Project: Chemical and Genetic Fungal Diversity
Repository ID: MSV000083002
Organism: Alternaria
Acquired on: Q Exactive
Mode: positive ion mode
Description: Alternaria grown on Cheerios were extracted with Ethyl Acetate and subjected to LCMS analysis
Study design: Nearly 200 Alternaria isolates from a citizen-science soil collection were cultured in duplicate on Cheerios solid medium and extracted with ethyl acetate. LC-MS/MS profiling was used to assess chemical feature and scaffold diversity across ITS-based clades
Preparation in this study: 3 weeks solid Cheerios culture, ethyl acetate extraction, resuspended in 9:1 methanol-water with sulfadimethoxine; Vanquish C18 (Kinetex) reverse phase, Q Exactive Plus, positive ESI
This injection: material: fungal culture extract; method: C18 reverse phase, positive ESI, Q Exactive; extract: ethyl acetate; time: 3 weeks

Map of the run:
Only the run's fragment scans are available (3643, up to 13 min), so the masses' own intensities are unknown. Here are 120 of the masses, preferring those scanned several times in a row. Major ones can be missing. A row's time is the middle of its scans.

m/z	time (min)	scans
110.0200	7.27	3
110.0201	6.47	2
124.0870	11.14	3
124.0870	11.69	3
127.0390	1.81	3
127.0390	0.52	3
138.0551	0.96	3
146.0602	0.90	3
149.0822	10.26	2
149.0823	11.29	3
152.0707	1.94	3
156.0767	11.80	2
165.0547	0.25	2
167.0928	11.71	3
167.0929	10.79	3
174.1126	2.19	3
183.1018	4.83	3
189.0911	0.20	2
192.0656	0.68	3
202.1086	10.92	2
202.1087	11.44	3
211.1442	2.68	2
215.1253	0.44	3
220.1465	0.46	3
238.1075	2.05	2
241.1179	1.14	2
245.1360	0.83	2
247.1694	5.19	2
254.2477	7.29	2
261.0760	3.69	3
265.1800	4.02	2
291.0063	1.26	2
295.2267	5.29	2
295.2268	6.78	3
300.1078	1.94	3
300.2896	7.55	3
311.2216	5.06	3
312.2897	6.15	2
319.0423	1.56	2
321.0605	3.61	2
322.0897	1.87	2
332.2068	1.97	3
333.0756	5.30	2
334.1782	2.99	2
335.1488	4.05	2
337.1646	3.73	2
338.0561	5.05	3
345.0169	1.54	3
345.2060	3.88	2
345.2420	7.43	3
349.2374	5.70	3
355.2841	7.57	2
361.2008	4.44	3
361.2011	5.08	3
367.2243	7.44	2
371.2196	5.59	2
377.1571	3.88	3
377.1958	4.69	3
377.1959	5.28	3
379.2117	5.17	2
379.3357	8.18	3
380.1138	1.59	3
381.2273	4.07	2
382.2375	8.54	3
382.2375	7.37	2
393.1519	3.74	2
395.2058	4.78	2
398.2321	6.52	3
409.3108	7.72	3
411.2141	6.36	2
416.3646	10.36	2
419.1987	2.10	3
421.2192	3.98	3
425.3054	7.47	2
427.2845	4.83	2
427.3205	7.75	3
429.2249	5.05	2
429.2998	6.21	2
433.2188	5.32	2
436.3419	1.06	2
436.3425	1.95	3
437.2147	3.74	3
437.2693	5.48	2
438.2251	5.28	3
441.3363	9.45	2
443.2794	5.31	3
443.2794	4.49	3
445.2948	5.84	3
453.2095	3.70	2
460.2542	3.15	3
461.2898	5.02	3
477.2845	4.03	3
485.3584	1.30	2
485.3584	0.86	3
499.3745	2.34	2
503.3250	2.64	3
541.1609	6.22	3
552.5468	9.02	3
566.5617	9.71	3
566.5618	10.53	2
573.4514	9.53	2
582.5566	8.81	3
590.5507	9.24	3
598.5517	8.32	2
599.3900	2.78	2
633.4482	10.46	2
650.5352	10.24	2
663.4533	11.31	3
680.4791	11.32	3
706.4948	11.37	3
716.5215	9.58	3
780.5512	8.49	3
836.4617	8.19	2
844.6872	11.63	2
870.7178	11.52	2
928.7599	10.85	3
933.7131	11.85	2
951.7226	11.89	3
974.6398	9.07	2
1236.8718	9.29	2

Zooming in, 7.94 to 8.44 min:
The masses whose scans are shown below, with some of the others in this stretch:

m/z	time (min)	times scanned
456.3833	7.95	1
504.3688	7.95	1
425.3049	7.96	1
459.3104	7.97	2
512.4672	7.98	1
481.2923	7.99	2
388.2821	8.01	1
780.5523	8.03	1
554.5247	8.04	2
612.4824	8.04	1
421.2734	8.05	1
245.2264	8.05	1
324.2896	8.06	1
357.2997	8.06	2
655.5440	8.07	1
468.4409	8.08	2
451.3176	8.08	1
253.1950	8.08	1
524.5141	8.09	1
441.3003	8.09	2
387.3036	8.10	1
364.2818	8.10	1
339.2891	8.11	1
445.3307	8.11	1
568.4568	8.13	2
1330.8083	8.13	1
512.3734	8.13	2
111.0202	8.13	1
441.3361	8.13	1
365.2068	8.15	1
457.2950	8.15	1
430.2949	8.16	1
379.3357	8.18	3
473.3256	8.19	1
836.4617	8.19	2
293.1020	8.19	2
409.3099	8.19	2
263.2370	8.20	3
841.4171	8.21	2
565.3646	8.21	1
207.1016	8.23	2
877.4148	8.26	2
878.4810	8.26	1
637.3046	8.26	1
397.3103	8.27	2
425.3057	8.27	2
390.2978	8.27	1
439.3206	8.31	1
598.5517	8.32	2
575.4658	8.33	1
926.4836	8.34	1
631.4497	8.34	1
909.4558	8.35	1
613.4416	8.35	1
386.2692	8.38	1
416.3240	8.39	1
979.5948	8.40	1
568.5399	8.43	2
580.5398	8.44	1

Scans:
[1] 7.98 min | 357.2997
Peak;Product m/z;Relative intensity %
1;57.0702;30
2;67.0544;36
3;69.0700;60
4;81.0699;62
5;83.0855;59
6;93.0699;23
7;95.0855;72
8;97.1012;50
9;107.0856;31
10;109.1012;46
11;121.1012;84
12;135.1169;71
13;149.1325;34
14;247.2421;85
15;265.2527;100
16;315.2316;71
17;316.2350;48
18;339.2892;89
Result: MG 18:1, C21H40O4, [M+H]+ (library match). Double-bond position and branching are not determined. Belongs to monoacylglycerol.
Fragment ions: 57.0702 C4H9+; 67.0544 C5H7+; 69.0700 C5H9+; 81.0699 C6H9+; 83.0855 C6H11+; 93.0699 C7H9+; 95.0855 C7H11+; 97.1012 C7H13+; 107.0856 C8H11+; 109.1012 C8H13+; 135.1169 C10H15+; 149.1325 C11H17+; 247.2421 C18H31+; 265.2527 C18H33O+ loss of C3H8O3; 339.2892 C21H39O3+ loss of H2O

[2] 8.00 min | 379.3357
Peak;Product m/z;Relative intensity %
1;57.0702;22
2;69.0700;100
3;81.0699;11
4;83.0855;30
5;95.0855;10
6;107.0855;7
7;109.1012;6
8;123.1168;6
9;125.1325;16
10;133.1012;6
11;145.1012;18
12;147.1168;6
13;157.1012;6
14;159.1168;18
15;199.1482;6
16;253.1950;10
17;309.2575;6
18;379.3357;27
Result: The ion is C28H43+. Confidence 1.00. Likely class: Steroids and steroid derivatives.
Fragment ions: 57.0702 C4H9+; 69.0700 C5H9+; 81.0699 C6H9+; 83.0855 C6H11+; 95.0855 C7H11+; 107.0855 C8H11+; 109.1012 C8H13+; 123.1168 C9H15+; 125.1325 C9H17+; 133.1012 C10H13+; 145.1012 C11H13+; 147.1168 C11H15+; 157.1012 C12H13+; 159.1168 C12H15+; 199.1482 C15H19+; 253.1950 C19H25+; 309.2575 C23H33+ loss of C5H10; 379.3357 precursor

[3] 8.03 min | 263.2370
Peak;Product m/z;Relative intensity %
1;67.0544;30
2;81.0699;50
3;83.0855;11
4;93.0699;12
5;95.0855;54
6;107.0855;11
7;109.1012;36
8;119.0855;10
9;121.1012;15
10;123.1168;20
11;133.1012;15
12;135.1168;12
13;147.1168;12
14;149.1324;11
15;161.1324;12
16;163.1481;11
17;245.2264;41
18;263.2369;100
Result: The ion is C18H31O+. Confidence 1.00. Likely class: Fatty Acyls. Possibly formed in the source.
Fragment ions: 67.0544 C5H7+; 81.0699 C6H9+; 83.0855 C6H11+; 93.0699 C7H9+; 95.0855 C7H11+; 107.0855 C8H11+; 109.1012 C8H13+; 119.0855 C9H11+; 123.1168 C9H15+; 133.1012 C10H13+; 135.1168 C10H15+; 147.1168 C11H15+; 149.1324 C11H17+; 161.1324 C12H17+; 163.1481 C12H19+; 245.2264 C18H29+ loss of H2O; 263.2369 precursor

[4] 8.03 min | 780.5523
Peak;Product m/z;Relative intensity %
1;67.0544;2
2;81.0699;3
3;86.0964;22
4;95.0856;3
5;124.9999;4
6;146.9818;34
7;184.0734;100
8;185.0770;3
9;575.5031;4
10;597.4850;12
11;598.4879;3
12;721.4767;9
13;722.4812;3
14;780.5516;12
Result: The ion is C42H80NNaO8P+. Confidence 0.99. Likely class: Glycerophospholipids.
Fragment ions: 86.0964 C5H12N+; 146.9818 C2H5NaO4P+; 721.4767 C39H71NaO8P+ loss of C3H9N; 780.5516 precursor

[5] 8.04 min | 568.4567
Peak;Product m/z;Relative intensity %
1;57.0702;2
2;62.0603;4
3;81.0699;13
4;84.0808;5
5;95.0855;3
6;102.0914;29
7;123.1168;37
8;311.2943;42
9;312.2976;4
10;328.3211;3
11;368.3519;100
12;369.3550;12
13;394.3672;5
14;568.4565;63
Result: The ion is C33H62NO6+. Confidence 0.99. Likely class: Fatty Acyls.
Fragment ions: 62.0603 C2H8NO+; 81.0699 C6H9+; 84.0808 C5H10N+; 102.0914 C5H12NO+; 123.1168 C9H15+; 311.2943 C20H39O2+; 368.3519 C23H46NO2+; 394.3672 C25H48NO2+; 568.4565 precursor

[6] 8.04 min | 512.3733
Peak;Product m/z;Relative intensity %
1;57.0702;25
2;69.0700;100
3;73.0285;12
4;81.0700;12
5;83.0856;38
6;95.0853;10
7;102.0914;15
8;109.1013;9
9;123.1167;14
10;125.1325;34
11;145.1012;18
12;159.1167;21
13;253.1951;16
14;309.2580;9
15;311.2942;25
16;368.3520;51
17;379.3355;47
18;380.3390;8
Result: Best ion formula, uncertain: C32H50NO4+. Confidence 0.60.
Fragment ions: 57.0702 C4H9+; 69.0700 C5H9+; 73.0285 C3H5O2+; 81.0700 C6H9+; 83.0856 C6H11+; 95.0853 C7H11+; 102.0914 C5H12NO+; 109.1013 C8H13+; 123.1167 C9H15+; 125.1325 C9H17+; 145.1012 C11H13+; 159.1167 C12H15+; 253.1951 C19H25+; 309.2580 C23H33+; 311.2942 C20H39O2+; 379.3355 C28H43+

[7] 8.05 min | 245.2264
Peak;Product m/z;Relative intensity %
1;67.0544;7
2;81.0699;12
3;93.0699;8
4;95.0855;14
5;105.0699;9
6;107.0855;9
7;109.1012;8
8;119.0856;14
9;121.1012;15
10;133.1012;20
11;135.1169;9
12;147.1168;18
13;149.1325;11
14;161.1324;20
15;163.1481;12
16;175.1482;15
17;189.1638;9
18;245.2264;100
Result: The ion is C18H29+. Confidence 1.00.
Fragment ions: 67.0544 C5H7+; 81.0699 C6H9+; 93.0699 C7H9+; 95.0855 C7H11+; 105.0699 C8H9+; 107.0855 C8H11+; 109.1012 C8H13+; 119.0856 C9H11+; 133.1012 C10H13+; 135.1169 C10H15+; 147.1168 C11H15+ loss of C7H14; 149.1325 C11H17+ loss of C7H12; 161.1324 C12H17+ loss of C6H12; 163.1481 C12H19+ loss of C6H10; 175.1482 C13H19+ loss of C5H10; 189.1638 C14H21+ loss of C4H8; 245.2264 precursor

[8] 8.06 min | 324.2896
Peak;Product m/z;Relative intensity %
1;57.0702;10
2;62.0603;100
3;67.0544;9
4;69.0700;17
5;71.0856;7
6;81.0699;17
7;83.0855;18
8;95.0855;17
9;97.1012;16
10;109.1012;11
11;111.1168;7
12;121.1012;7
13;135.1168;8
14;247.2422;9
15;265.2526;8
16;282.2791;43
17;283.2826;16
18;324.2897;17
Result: [M+H]+ of NAE 18:2, C20H37NO2 (rule-based lipid annotation). The chain is known only by its carbons and double bonds.
Fragment ions: 57.0702 C4H9+; 62.0603 C2H8NO+; 67.0544 C5H7+; 69.0700 C5H9+; 71.0856 C5H11+; 81.0699 C6H9+; 83.0855 C6H11+; 95.0855 C7H11+; 97.1012 C7H13+; 109.1012 C8H13+; 111.1168 C8H15+; 135.1168 C10H15+; 247.2422 C18H31+ loss of C2H7NO2; 265.2526 C18H33O+ loss of C2H5NO; 282.2791 C18H36NO+ loss of C2H2O; 324.2897 precursor

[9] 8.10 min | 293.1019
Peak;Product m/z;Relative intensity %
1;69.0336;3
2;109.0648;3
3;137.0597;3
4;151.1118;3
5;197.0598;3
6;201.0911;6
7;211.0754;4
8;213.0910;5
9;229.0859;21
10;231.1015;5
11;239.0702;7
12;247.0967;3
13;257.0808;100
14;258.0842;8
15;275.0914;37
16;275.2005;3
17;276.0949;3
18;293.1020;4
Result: [M+H]+ of Altenuene (C15H16O6); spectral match. COc1cc(O)c2c(c1)C1=CC(O)C(O)CC1(C)OC2=O A positional isomer or stereoisomer could give the same spectrum. Compound class: Organoheterocyclic compounds > Benzopyrans.
Fragment ions: 69.0336 C4H5O+; 197.0598 C13H9O2+; 201.0911 C13H13O2+ loss of C2H4O4; 211.0754 C14H11O2+; 213.0910 C14H13O2+ loss of CH4O4; 229.0859 C14H13O3+ loss of CH2O2 + H2O; 231.1015 C14H15O3+ loss of CH2O3; 239.0702 C15H11O3+ loss of 3 H2O; 257.0808 C15H13O4+ loss of 2 H2O; 275.0914 C15H15O5+ loss of H2O; 293.1020 precursor

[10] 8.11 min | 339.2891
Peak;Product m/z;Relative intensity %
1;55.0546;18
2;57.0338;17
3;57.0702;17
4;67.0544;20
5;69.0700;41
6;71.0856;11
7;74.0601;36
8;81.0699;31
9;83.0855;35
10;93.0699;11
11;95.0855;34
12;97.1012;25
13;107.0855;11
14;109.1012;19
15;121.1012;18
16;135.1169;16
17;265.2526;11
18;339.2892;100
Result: The ion is C21H39O3+. Confidence 1.00.
Fragment ions: 55.0546 C4H7+; 57.0338 C3H5O+; 57.0702 C4H9+; 67.0544 C5H7+; 69.0700 C5H9+; 71.0856 C5H11+; 81.0699 C6H9+; 83.0855 C6H11+; 93.0699 C7H9+; 95.0855 C7H11+; 97.1012 C7H13+; 107.0855 C8H11+; 109.1012 C8H13+; 135.1169 C10H15+; 265.2526 C18H33O+ loss of C3H6O2; 339.2892 precursor

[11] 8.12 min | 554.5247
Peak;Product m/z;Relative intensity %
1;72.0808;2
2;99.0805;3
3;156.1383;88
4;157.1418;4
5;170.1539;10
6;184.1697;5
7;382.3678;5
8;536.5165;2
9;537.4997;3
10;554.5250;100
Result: Ion C33H68N3O3+; neutral C33H67N3O3, RDBE 2; structure open.
Fragment ions: 156.1383 C9H18NO+; 170.1539 C10H20NO+; 184.1697 C11H22NO+; 382.3678 C24H48NO2+; 554.5250 precursor

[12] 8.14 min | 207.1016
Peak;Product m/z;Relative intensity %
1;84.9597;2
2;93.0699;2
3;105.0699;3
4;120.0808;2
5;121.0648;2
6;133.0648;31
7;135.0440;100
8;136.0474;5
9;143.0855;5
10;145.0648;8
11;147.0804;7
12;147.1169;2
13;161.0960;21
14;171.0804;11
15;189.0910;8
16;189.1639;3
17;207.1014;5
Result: The ion is C12H15O3+. Confidence 1.00.
Fragment ions: 133.0648 C9H9O+ loss of C3H6O2; 135.0440 C8H7O2+ loss of C4H8O; 143.0855 C11H11+ loss of CH2O2 + H2O; 145.0648 C10H9O+ loss of C2H6O2; 147.0804 C10H11O+ loss of C2H4O2; 161.0960 C11H13O+ loss of CH2O2; 171.0804 C12H11O+ loss of 2 H2O; 189.0910 C12H13O2+ loss of H2O; 207.1014 precursor
Structure candidates for C12H16O4 [M+H-H2O]+, most likely first: 1-(1,3-Dihydro-4-hydroxy-1-isobenzofuran, CC(O)C(O)CC1OCc2c(O)cccc21 10%; something else 90%

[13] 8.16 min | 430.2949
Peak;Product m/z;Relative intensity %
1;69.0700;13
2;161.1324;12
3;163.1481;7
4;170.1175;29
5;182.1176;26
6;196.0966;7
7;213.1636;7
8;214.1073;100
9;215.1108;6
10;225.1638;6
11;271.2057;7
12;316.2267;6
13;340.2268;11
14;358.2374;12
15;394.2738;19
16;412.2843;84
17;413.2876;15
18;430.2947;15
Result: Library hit: CCC(C)c1c(O)c(C(=O)C2C3C(C)CC(C)CC3C=CC2C2(C)OC2C)c(O)n1C; C26H39NO4; [M+H]+. Isomers are not excluded.
Fragment ions: 69.0700 C5H9+; 161.1324 C12H17+; 163.1481 C12H19+; 170.1175 C9H16NO2+ from *c1c(O)c(C(C)CC)n(C)c1O; 182.1176 C10H16NO2+; 196.0966 C10H14NO3+ from *C(=O)c1c(O)c(C(C)CC)n(C)c1O; 213.1636 C16H21+; 214.1073 C10H16NO4+; 225.1638 C17H21+; 316.2267 C20H30NO2+; 340.2268 C22H30NO2+ loss of C4H10O2; 358.2374 C22H32NO3+ from *C1C=CC2CC(C)CC(C)C2C1C(=O)c1c(O)c(C(C)CC)n(C)c1O; 394.2738 C26H36NO2+ loss of 2 H2O; 412.2843 C26H38NO3+ loss of H2O; 430.2947 precursor

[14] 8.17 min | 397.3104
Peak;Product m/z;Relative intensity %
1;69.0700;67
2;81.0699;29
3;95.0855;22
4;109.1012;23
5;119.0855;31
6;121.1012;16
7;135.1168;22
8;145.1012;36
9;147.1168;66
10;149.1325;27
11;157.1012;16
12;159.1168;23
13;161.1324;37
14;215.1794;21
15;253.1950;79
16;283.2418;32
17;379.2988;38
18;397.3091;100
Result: The ion is C27H41O2+. Confidence 1.00.
Fragment ions: 69.0700 C5H9+; 81.0699 C6H9+; 95.0855 C7H11+; 109.1012 C8H13+; 119.0855 C9H11+; 135.1168 C10H15+; 145.1012 C11H13+; 147.1168 C11H15+; 149.1325 C11H17+; 157.1012 C12H13+; 159.1168 C12H15+; 161.1324 C12H17+; 215.1794 C16H23+; 253.1950 C19H25+; 283.2418 C21H31+; 379.2988 C27H39O+ loss of H2O; 397.3091 precursor

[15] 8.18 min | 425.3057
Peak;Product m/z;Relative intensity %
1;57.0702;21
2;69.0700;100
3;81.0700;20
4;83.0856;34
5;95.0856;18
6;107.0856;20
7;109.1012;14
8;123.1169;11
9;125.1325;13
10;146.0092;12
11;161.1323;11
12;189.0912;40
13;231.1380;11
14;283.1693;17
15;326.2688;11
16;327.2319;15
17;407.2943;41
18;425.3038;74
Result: The ion is C28H41O3+. Confidence 1.00.
Fragment ions: 57.0702 C4H9+; 69.0700 C5H9+; 81.0700 C6H9+; 83.0856 C6H11+; 95.0856 C7H11+; 107.0856 C8H11+; 109.1012 C8H13+; 123.1169 C9H15+; 125.1325 C9H17+; 161.1323 C12H17+; 189.0912 C12H13O2+; 231.1380 C15H19O2+; 283.1693 C19H23O2+; 327.2319 C22H31O2+ loss of C6H10O; 407.2943 C28H39O2+ loss of H2O; 425.3038 precursor

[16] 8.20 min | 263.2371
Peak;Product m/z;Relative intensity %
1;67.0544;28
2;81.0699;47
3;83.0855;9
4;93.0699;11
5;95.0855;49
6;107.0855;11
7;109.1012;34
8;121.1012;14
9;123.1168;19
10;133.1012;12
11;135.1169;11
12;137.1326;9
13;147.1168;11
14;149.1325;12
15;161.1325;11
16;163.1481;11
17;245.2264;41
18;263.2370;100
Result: The ion is C18H31O+. Confidence 1.00. Likely class: Fatty Acyls. Possibly formed in the source.
Fragment ions: 67.0544 C5H7+; 81.0699 C6H9+; 83.0855 C6H11+; 93.0699 C7H9+; 95.0855 C7H11+; 107.0855 C8H11+; 109.1012 C8H13+; 123.1168 C9H15+; 133.1012 C10H13+; 135.1169 C10H15+; 137.1326 C10H17+; 147.1168 C11H15+; 149.1325 C11H17+; 161.1325 C12H17+; 163.1481 C12H19+; 245.2264 C18H29+ loss of H2O; 263.2370 precursor

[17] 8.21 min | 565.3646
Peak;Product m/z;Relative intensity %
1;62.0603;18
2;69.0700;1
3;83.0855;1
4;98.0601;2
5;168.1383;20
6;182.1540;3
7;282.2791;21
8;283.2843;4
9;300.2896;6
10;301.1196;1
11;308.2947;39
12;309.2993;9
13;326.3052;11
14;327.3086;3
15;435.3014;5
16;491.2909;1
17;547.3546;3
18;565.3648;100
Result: C29H54N2NaO5S+; most likely C29H54N2O5S as [M+Na]+. No structure assigned. This scan alone may not settle the call. Confidence 0.81.
Fragment ions: 62.0603 C2H8NO+; 98.0601 C5H8NO+; 168.1383 C10H18NO+; 182.1540 C11H20NO+; 282.2791 C18H36NO+; 300.2896 C18H38NO2+; 308.2947 C20H38NO+; 326.3052 C20H40NO2+; 435.3014 C23H44N2NaO2S+; 547.3546 C29H52N2NaO4S+ loss of H2O; 565.3648 precursor
Structure candidates for C29H54N2O5S [M+Na]+, most likely first: CCCCCCCCC=CCCCCCCCC(=O)SCCNC(=O)CCNC(=O)C(O)C(C)(C)CO (in silico) 13%; CCCCCCCCC=CCCCCCCCC(=O)NCCSC(=O)CCNC(=O)C(O)C(C)(C)CO 5%; something else 82%

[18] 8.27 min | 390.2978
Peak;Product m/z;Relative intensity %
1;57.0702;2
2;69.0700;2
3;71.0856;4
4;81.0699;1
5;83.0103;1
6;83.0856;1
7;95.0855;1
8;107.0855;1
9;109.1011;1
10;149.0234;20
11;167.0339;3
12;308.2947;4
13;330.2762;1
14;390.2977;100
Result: Best ion formula, uncertain: C22H41NNaO3+.

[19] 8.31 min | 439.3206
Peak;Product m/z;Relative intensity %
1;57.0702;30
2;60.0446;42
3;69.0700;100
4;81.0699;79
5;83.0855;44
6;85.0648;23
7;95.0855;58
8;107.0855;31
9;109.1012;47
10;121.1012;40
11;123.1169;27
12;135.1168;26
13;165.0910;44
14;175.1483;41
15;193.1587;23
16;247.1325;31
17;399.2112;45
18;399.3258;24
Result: Best ion formula, uncertain: C29H43O3+. Confidence 0.81.
Fragment ions: 57.0702 C4H9+; 69.0700 C5H9+; 81.0699 C6H9+; 83.0855 C6H11+; 85.0648 C5H9O+; 95.0855 C7H11+; 107.0855 C8H11+; 109.1012 C8H13+; 123.1169 C9H15+; 135.1168 C10H15+; 165.0910 C10H13O2+; 175.1483 C13H19+; 193.1587 C13H21O+; 247.1325 C15H19O3+

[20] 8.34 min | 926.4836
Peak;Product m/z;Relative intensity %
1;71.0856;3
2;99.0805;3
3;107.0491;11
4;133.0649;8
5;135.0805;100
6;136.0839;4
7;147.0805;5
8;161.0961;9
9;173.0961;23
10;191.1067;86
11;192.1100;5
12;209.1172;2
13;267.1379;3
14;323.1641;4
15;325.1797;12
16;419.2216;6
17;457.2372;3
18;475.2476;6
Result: Tentatively CC(C)(c1ccc(OCC(O)COc2ccc(C(C)(C)c3ccc(OCC4CO4)cc3)cc2)cc1)c1ccc(OCC(O)COc2ccc(C(C)(C)c3ccc(OCC4CO4)cc3)cc2)cc1 (C57H64O10, [M+NH4]+). Confidence 0.65. Likely class: Benzene and substituted derivatives.
Fragment ions: 107.0491 C7H7O+; 133.0649 C9H9O+; 135.0805 C9H11O+; 147.0805 C10H11O+; 161.0961 C11H13O+; 173.0961 C12H13O+; 191.1067 C12H15O2+; 323.1641 C21H23O3+; 325.1797 C21H25O3+; 419.2216 C27H31O4+; 475.2476 C30H35O5+
Structure candidates for C57H64O10 [M+NH4]+, most likely first: CC(C)(c1ccc(OCC(O)COc2ccc(C(C)(C)c3ccc(OCC4CO4)cc3)cc2)cc1)c1ccc(OCC(O)COc2ccc(C(C)(C)c3ccc(OCC4CO4)cc3)cc2)cc1 65%; something else 35%

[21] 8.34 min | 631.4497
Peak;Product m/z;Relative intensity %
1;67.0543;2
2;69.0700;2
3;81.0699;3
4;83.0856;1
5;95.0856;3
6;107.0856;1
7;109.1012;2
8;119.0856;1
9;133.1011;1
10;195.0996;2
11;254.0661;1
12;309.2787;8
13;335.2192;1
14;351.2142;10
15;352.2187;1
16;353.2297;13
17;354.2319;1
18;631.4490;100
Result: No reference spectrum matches. Formula: undetermined. By mass alone: 133.1011 C10H13+, 119.0856 C9H11+, 109.1012 C8H13+, 107.0856 C8H11+, 95.0856 C7H11+, 83.0856 C6H11+, 81.0699 C6H9+, 69.0700 C5H9+, 67.0543 C5H7+.

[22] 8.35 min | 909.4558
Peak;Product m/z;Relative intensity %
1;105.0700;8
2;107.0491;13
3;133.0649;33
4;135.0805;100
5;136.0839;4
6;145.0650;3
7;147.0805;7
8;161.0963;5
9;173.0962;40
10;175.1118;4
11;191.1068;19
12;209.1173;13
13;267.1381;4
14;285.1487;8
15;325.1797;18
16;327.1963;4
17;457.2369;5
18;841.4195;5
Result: Elutes with scan 20, and together they fit one molecule, C57H64O10, as [M+NH4]+ there and [M+H]+ here. Tentatively CC(C)(c1ccc(OCC(O)COc2ccc(C(C)(C)c3ccc(OCC4CO4)cc3)cc2)cc1)c1ccc(OCC(O)COc2ccc(C(C)(C)c3ccc(OCC4CO4)cc3)cc2)cc1 (C57H64O10, [M+H]+). Confidence 0.56.
Fragment ions: 105.0700 C8H9+; 107.0491 C7H7O+; 133.0649 C9H9O+; 135.0805 C9H11O+; 147.0805 C10H11O+; 161.0963 C11H13O+; 173.0962 C12H13O+; 191.1068 C12H15O2+; 209.1173 C12H17O3+; 285.1487 C18H21O3+; 325.1797 C21H25O3+; 327.1963 C21H27O3+; 457.2369 C30H33O4+
Structure candidates for C57H64O10 [M+H]+, most likely first: CC(C)(c1ccc(OCC(O)COc2ccc(C(C)(C)c3ccc(OCC4CO4)cc3)cc2)cc1)c1ccc(OCC(O)COc2ccc(C(C)(C)c3ccc(OCC4CO4)cc3)cc2)cc1 56%; something else 44%

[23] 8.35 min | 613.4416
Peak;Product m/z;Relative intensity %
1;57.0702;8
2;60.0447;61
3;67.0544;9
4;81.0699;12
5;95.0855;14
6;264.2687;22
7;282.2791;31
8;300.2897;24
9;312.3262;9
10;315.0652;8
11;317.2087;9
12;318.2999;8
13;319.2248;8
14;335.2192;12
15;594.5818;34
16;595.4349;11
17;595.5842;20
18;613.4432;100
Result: Best ion formula, uncertain: C36H62NaO6+. Another ion of the same compound would help confirm this. Some main peaks are unassigned, so the spectrum may be mixed.

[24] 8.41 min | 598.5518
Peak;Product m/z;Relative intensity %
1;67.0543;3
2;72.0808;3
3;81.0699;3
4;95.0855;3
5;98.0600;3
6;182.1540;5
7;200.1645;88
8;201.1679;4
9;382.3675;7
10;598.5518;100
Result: Best ion formula, uncertain: C35H72N3O4+. Confidence 0.50.
Fragment ions: 182.1540 C11H20NO+; 200.1645 C11H22NO2+; 382.3675 C24H48NO2+; 598.5518 precursor

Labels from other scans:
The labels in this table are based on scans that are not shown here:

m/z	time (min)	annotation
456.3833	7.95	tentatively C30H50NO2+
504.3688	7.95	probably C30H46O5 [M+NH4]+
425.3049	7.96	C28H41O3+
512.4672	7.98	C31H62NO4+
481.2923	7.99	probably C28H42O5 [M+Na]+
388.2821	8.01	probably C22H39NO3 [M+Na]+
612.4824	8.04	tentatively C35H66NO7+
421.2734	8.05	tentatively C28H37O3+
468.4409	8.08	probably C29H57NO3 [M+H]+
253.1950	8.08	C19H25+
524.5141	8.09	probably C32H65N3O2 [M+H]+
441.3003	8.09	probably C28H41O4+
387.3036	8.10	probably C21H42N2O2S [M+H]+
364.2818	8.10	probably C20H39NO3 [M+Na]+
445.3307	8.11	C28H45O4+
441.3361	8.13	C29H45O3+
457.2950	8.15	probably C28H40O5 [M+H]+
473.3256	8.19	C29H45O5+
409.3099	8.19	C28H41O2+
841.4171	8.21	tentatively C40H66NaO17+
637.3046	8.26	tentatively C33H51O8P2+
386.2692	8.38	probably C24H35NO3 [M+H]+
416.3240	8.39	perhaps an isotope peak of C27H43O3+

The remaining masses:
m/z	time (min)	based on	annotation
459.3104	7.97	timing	probably [M+H]+ of the molecule that gives 481.2923 (C28H42O5)
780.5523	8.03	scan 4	C42H80NNaO8P+
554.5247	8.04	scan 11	C33H68N3O3+
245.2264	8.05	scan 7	C18H29+
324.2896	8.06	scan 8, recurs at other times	NAE 18:2, C20H37NO2 [M+H]+ (perhaps background, or a peak's tail)
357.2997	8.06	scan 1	putatively MG 18:1, C21H40O4 [M+H]+
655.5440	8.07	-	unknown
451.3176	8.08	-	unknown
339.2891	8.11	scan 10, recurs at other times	C21H39O3+ (perhaps background, or a peak's tail)
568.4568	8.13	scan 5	C33H62NO6+
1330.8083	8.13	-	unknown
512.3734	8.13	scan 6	tentatively C32H50NO4+
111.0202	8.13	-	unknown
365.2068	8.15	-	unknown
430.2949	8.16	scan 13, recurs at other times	putatively CCC(C)c1c(O)c(C(=O)C2C3C(C)CC(C)CC3C=CC2C2(C)OC2C)c(O)n1C, C26H39NO4 [M+H]+ (perhaps background, or a peak's tail)
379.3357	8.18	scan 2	C28H43+
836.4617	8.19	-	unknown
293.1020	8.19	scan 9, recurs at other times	putatively Altenuene, C15H16O6 [M+H]+ (perhaps background, or a peak's tail)
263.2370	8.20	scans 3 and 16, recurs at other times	C18H31O+ (perhaps background, or a peak's tail)
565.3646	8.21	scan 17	probably C29H54N2O5S [M+Na]+
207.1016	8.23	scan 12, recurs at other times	C12H15O3+ (perhaps background, or a peak's tail)
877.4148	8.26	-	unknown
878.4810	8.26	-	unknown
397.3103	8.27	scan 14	C27H41O2+
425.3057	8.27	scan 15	C28H41O3+
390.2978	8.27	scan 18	tentatively C22H41NNaO3+
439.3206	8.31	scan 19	tentatively C29H43O3+
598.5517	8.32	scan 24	tentatively C35H72N3O4+
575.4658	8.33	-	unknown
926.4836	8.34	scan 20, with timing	probably [M+NH4]+ of the molecule that gives 909.4558 (C57H64O10), usually a lab contaminant
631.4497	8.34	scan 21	unknown
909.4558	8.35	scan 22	tentatively CC(C)(c1ccc(OCC(O)COc2ccc(C(C)(C)c3ccc(OCC4CO4)cc3)cc2)cc1)c1ccc(OCC(O)COc2ccc(C(C)(C)c3ccc(OCC4CO4)cc3)cc2)cc1, C57H64O10 [M+H]+, usually a lab contaminant
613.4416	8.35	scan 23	tentatively C36H62NaO6+ (the spectrum may be mixed)
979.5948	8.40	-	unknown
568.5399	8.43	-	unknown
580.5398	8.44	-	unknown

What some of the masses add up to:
- At 7.99 min, 2 masses probably come from one molecule, C28H42O5: 481.2923 [M+Na]+ and 459.3104 [M+H]+.
- At 8.35 min, 2 masses probably come from one molecule, tentatively CC(C)(c1ccc(OCC(O)COc2ccc(C(C)(C)c3ccc(OCC4CO4)cc3)cc2)cc1)c1ccc(OCC(O)COc2ccc(C(C)(C)c3ccc(OCC4CO4)cc3)cc2)cc1 (C57H64O10), usually a lab contaminant: 909.4558 [M+H]+ and 926.4836 [M+NH4]+.